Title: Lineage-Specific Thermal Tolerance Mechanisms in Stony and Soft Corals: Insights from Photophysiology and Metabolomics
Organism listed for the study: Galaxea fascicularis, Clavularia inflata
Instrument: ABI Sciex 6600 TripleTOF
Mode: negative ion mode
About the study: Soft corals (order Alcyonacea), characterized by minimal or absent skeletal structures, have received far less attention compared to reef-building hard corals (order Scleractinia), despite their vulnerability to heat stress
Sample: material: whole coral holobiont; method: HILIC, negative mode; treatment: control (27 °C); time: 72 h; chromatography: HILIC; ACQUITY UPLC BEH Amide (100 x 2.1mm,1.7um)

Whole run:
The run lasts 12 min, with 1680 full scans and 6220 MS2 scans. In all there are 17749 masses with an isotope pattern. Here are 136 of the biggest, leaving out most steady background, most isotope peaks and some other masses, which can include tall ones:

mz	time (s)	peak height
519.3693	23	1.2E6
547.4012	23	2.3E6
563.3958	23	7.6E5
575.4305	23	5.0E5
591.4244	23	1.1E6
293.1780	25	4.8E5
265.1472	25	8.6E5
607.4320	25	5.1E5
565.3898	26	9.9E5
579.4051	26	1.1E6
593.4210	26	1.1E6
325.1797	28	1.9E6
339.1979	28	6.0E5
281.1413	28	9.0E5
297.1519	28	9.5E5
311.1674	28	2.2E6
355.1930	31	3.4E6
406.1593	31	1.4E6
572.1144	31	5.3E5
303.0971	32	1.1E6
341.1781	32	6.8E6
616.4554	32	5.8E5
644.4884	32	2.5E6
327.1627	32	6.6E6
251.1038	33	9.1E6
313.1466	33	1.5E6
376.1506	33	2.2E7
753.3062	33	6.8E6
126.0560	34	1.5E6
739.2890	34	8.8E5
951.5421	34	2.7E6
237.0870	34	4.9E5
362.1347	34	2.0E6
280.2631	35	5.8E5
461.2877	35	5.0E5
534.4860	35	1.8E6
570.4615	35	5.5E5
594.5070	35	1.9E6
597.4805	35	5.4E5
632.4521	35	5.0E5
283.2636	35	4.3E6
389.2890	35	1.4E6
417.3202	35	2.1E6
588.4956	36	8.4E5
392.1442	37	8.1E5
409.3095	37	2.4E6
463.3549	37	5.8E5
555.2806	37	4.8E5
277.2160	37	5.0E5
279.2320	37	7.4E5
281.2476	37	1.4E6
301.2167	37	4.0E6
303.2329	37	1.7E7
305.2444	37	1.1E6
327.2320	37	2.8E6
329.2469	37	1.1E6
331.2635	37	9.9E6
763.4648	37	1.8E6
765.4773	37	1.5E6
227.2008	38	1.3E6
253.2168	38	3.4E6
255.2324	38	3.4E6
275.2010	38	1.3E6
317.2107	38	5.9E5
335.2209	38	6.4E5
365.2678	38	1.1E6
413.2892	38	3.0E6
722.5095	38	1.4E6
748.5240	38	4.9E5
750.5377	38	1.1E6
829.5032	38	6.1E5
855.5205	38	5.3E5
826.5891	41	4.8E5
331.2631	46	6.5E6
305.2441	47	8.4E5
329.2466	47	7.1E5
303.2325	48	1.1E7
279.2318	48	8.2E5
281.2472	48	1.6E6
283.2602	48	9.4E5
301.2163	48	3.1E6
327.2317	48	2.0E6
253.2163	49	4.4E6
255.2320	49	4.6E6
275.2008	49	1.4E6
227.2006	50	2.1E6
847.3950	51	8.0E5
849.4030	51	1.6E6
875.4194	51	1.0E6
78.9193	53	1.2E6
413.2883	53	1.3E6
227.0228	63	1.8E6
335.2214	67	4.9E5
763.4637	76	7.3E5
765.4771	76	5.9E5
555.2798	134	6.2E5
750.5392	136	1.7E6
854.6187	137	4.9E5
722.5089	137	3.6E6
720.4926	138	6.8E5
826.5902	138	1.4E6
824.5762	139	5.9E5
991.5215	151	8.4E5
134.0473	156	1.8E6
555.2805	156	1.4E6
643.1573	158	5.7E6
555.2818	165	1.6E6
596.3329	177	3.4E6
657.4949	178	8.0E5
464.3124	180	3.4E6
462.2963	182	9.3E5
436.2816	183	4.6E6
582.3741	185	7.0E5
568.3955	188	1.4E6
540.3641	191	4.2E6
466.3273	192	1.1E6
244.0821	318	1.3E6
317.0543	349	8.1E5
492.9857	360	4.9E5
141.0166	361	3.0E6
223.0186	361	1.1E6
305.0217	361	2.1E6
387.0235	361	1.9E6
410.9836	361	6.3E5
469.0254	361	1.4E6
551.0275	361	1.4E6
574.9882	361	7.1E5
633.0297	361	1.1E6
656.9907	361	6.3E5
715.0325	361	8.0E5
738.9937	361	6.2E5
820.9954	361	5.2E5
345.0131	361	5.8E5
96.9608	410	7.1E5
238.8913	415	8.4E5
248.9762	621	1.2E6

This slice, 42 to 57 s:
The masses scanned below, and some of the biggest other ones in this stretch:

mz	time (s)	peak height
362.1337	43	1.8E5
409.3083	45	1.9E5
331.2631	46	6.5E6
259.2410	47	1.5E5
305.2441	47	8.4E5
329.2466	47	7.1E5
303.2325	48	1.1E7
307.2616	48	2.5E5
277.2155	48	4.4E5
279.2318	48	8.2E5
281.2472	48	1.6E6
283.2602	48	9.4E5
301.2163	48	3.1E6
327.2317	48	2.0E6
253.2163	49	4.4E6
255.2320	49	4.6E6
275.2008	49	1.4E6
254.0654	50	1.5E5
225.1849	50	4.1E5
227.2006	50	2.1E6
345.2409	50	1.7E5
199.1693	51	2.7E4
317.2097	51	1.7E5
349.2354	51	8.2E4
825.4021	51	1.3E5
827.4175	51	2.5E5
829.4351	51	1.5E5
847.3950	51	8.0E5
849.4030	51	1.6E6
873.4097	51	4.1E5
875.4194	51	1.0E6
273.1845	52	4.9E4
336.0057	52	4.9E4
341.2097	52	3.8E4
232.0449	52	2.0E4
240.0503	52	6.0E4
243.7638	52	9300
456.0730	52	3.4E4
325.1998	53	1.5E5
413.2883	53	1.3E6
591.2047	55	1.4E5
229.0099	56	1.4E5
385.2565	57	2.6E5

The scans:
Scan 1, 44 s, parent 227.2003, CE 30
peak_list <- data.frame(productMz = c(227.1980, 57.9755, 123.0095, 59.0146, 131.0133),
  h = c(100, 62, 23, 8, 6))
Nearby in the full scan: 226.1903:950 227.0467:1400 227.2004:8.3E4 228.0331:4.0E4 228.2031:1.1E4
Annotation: Tentative composition C14H27O2-.

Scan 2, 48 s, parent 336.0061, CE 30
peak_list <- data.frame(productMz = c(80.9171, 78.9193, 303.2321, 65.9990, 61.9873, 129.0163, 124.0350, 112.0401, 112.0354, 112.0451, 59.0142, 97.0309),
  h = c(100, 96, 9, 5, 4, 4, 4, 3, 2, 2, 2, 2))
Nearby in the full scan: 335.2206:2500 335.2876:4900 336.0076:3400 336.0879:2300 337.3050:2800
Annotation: Likely inorganic or metal-containing ion. Estimated probability 0.80. The spectrum may be mixed.

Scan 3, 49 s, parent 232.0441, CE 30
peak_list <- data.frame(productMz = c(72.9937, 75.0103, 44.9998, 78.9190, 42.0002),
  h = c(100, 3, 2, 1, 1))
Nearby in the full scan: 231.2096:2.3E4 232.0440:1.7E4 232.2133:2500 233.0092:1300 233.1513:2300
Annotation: Low-mass fragments fit 72.9937 C2HO3-. Candidate ion formulas, none certain: C8H10NO7- 0.76. If right, neutral C8H11NO7, [M-H]-.

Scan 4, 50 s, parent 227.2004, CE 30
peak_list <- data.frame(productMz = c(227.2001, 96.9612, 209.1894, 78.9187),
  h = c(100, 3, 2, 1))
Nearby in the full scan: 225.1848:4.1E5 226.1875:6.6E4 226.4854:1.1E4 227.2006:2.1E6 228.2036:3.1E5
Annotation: The ion is C14H27O2-.

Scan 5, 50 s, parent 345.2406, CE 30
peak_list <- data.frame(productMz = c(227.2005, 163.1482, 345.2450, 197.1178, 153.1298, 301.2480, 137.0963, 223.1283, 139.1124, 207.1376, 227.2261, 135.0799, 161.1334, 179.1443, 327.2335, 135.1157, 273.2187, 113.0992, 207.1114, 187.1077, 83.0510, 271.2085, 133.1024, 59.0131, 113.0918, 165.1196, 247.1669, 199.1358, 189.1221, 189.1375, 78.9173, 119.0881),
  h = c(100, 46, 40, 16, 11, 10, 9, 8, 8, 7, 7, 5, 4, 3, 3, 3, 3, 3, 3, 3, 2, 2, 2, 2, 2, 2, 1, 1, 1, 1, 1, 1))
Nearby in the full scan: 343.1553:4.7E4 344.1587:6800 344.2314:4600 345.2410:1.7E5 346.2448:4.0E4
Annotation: C22H33O3-; most likely C22H34O3 as [M-H]-. No structure assigned. Estimated probability 0.77.
Fragment ions:
  345.2450 = precursor
  227.2005 = C14H27O2-
  207.1376 = C13H19O2-
  197.1178 = C11H17O3-
  163.1482 = C12H19-
  153.1298 = C10H17O-
  139.1124 = C9H15O-
  137.0963 = C9H13O-
  135.0799 = C9H11O-

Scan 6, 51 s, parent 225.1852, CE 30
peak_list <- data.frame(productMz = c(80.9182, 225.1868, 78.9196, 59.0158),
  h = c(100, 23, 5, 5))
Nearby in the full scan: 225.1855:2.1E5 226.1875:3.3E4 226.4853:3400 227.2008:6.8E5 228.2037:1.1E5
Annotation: Tentative composition C14H25O2-. A better scan would help confirm this. Some main peaks are unassigned, so the spectrum may be mixed.

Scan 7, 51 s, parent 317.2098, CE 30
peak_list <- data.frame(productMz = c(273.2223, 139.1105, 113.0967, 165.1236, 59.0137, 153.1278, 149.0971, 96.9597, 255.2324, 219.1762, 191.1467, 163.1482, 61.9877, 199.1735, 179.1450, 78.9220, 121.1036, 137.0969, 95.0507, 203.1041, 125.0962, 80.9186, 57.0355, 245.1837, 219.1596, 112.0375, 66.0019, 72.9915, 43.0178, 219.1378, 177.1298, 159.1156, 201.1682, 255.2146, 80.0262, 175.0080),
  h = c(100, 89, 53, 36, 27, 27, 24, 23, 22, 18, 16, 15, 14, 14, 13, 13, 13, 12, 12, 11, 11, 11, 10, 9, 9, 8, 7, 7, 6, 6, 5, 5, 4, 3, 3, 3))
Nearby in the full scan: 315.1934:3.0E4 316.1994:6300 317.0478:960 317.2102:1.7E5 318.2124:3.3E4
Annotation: The ion is C20H29O3-. Estimated probability 0.99. Class: Fatty Acyls.
Fragment ions:
  273.2223 = C19H29O-
  219.1762 = C15H23O-
  219.1378 = C14H19O2-
  179.1450 = C12H19O-
  177.1298 = C12H17O-
  163.1482 = C12H19-
  153.1278 = C10H17O-
  149.0971 = C10H13O-
  137.0969 = C9H13O-
  125.0962 = C8H13O-
  121.1036 = C9H13-
  113.0967 = C7H13O-
  95.0507 = C6H7O-
  72.9915 = C2HO3-
  59.0137 = C2H3O2-
  57.0355 = C3H5O-
  43.0178 = C2H3O-

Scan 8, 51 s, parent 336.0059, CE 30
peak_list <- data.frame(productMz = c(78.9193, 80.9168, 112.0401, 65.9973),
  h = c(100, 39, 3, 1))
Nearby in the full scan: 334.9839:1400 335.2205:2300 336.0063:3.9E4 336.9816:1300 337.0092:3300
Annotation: Likely inorganic or metal-containing ion. A better scan would help confirm this. Estimated probability 0.78.

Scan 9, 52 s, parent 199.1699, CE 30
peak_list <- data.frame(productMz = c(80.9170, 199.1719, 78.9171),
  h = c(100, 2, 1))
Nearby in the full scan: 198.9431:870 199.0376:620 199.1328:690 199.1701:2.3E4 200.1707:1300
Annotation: Tentative composition C12H23O2-. A better scan would help confirm this. Some main peaks are unassigned, so the spectrum may be mixed.

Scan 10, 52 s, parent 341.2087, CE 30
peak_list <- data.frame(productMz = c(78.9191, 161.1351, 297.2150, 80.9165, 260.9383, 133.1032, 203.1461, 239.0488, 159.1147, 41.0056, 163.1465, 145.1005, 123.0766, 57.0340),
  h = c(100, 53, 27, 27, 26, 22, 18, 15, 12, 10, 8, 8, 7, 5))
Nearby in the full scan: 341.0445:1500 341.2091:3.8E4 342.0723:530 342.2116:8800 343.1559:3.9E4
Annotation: The ion is C22H29O3-. A better scan would help confirm this.

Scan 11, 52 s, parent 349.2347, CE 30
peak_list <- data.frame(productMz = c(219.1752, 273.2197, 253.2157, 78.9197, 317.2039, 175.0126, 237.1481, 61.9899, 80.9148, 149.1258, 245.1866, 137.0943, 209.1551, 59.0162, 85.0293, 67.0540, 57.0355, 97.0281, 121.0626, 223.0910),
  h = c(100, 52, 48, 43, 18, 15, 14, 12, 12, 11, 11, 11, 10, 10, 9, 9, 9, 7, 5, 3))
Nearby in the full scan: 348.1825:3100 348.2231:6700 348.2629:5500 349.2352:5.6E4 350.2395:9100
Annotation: Tentative composition C21H33O4-. A better scan would help confirm this. Estimated probability 0.79.
Fragment ions:
  273.2197 = C19H29O-
  253.2157 = C16H29O2-
  237.1481 = C14H21O3-
  219.1752 = C15H23O-
  209.1551 = C13H21O2-
  97.0281 = C5H5O2-
  85.0293 = C4H5O2-
  67.0540 = C5H7-
  57.0355 = C3H5O-

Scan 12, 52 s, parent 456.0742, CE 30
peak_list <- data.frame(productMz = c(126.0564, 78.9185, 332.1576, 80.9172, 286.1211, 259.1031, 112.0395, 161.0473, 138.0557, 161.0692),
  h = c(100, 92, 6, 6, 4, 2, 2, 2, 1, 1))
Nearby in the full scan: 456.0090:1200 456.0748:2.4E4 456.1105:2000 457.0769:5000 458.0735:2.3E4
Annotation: Candidate ion formulas, none certain: C18H23BrN3O6- 0.10.

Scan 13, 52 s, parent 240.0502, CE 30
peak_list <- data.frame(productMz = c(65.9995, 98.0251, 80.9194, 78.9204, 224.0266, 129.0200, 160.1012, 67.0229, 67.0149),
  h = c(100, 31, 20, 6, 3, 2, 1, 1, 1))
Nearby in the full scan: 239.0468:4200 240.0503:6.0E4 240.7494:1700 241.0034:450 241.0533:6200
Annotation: Candidate ion formulas, none certain: C10H10NO6- 0.93. If right, neutral C10H11NO6, [M-H]-. Assuming C10H10NO6-: fragments: 98.0251 C4H4NO2-, 65.9995 C3NO-.

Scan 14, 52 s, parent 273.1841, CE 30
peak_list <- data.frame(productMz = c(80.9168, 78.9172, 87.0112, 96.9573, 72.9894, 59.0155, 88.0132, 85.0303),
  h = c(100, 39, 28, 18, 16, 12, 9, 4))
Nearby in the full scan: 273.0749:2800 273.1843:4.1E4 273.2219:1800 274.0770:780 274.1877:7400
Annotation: Tentative composition C18H25O2-. This ion alone may not settle the call. Some main peaks are unassigned, so the spectrum may be mixed.

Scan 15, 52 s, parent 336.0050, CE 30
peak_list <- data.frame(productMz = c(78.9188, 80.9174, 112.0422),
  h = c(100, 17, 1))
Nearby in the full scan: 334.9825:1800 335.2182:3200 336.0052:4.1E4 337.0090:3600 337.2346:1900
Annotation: Likely inorganic or metal-containing ion. A better scan would help confirm this. Estimated probability 0.78.

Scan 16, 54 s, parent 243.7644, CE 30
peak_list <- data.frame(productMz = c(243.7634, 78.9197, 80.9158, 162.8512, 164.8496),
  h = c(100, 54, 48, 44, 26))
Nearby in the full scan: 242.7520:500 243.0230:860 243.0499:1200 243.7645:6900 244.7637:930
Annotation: Likely inorganic or metal-containing ion. Estimated probability 0.80.

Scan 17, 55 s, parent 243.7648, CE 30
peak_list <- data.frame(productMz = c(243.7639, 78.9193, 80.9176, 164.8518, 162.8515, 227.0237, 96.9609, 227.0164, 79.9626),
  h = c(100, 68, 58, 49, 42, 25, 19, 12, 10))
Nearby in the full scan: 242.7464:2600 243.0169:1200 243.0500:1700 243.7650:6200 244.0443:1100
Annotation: Likely inorganic or metal-containing ion. Estimated probability 0.80.

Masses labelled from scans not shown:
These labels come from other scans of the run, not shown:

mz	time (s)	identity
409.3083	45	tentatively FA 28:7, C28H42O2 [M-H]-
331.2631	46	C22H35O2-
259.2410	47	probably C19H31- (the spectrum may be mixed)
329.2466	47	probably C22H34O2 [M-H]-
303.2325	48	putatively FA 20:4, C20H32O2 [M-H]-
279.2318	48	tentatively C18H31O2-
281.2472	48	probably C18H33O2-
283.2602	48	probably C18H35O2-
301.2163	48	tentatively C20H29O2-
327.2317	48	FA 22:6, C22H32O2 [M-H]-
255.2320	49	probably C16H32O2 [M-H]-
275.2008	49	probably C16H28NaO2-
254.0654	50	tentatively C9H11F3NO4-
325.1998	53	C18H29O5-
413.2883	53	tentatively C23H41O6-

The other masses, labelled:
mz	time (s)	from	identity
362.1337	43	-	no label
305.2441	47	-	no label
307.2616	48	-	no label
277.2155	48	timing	probably [M+Na-2H]- of the molecule that gives 255.2320 (C16H32O2)
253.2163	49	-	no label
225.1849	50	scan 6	tentatively C14H25O2- (the spectrum may be mixed)
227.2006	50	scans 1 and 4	tentatively C14H27O2-
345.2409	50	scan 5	probably C22H34O3 [M-H]-
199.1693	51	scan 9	tentatively C12H23O2- (the spectrum may be mixed)
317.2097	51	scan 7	C20H29O3-
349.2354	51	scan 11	tentatively C21H33O4-
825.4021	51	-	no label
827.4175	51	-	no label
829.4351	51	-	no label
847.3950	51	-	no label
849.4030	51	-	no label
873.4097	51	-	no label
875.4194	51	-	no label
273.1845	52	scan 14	tentatively C18H25O2- (the spectrum may be mixed)
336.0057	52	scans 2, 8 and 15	probably an inorganic or metal-containing ion
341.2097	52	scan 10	probably C22H29O3-
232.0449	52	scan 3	no label
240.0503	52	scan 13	no label
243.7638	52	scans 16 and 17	probably an inorganic or metal-containing ion
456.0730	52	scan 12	no label
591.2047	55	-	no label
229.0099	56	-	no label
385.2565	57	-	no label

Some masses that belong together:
- At 49 s, 2 masses probably come from one molecule, C16H32O2: 255.2320 [M-H]- and 277.2155 [M+Na-2H]-.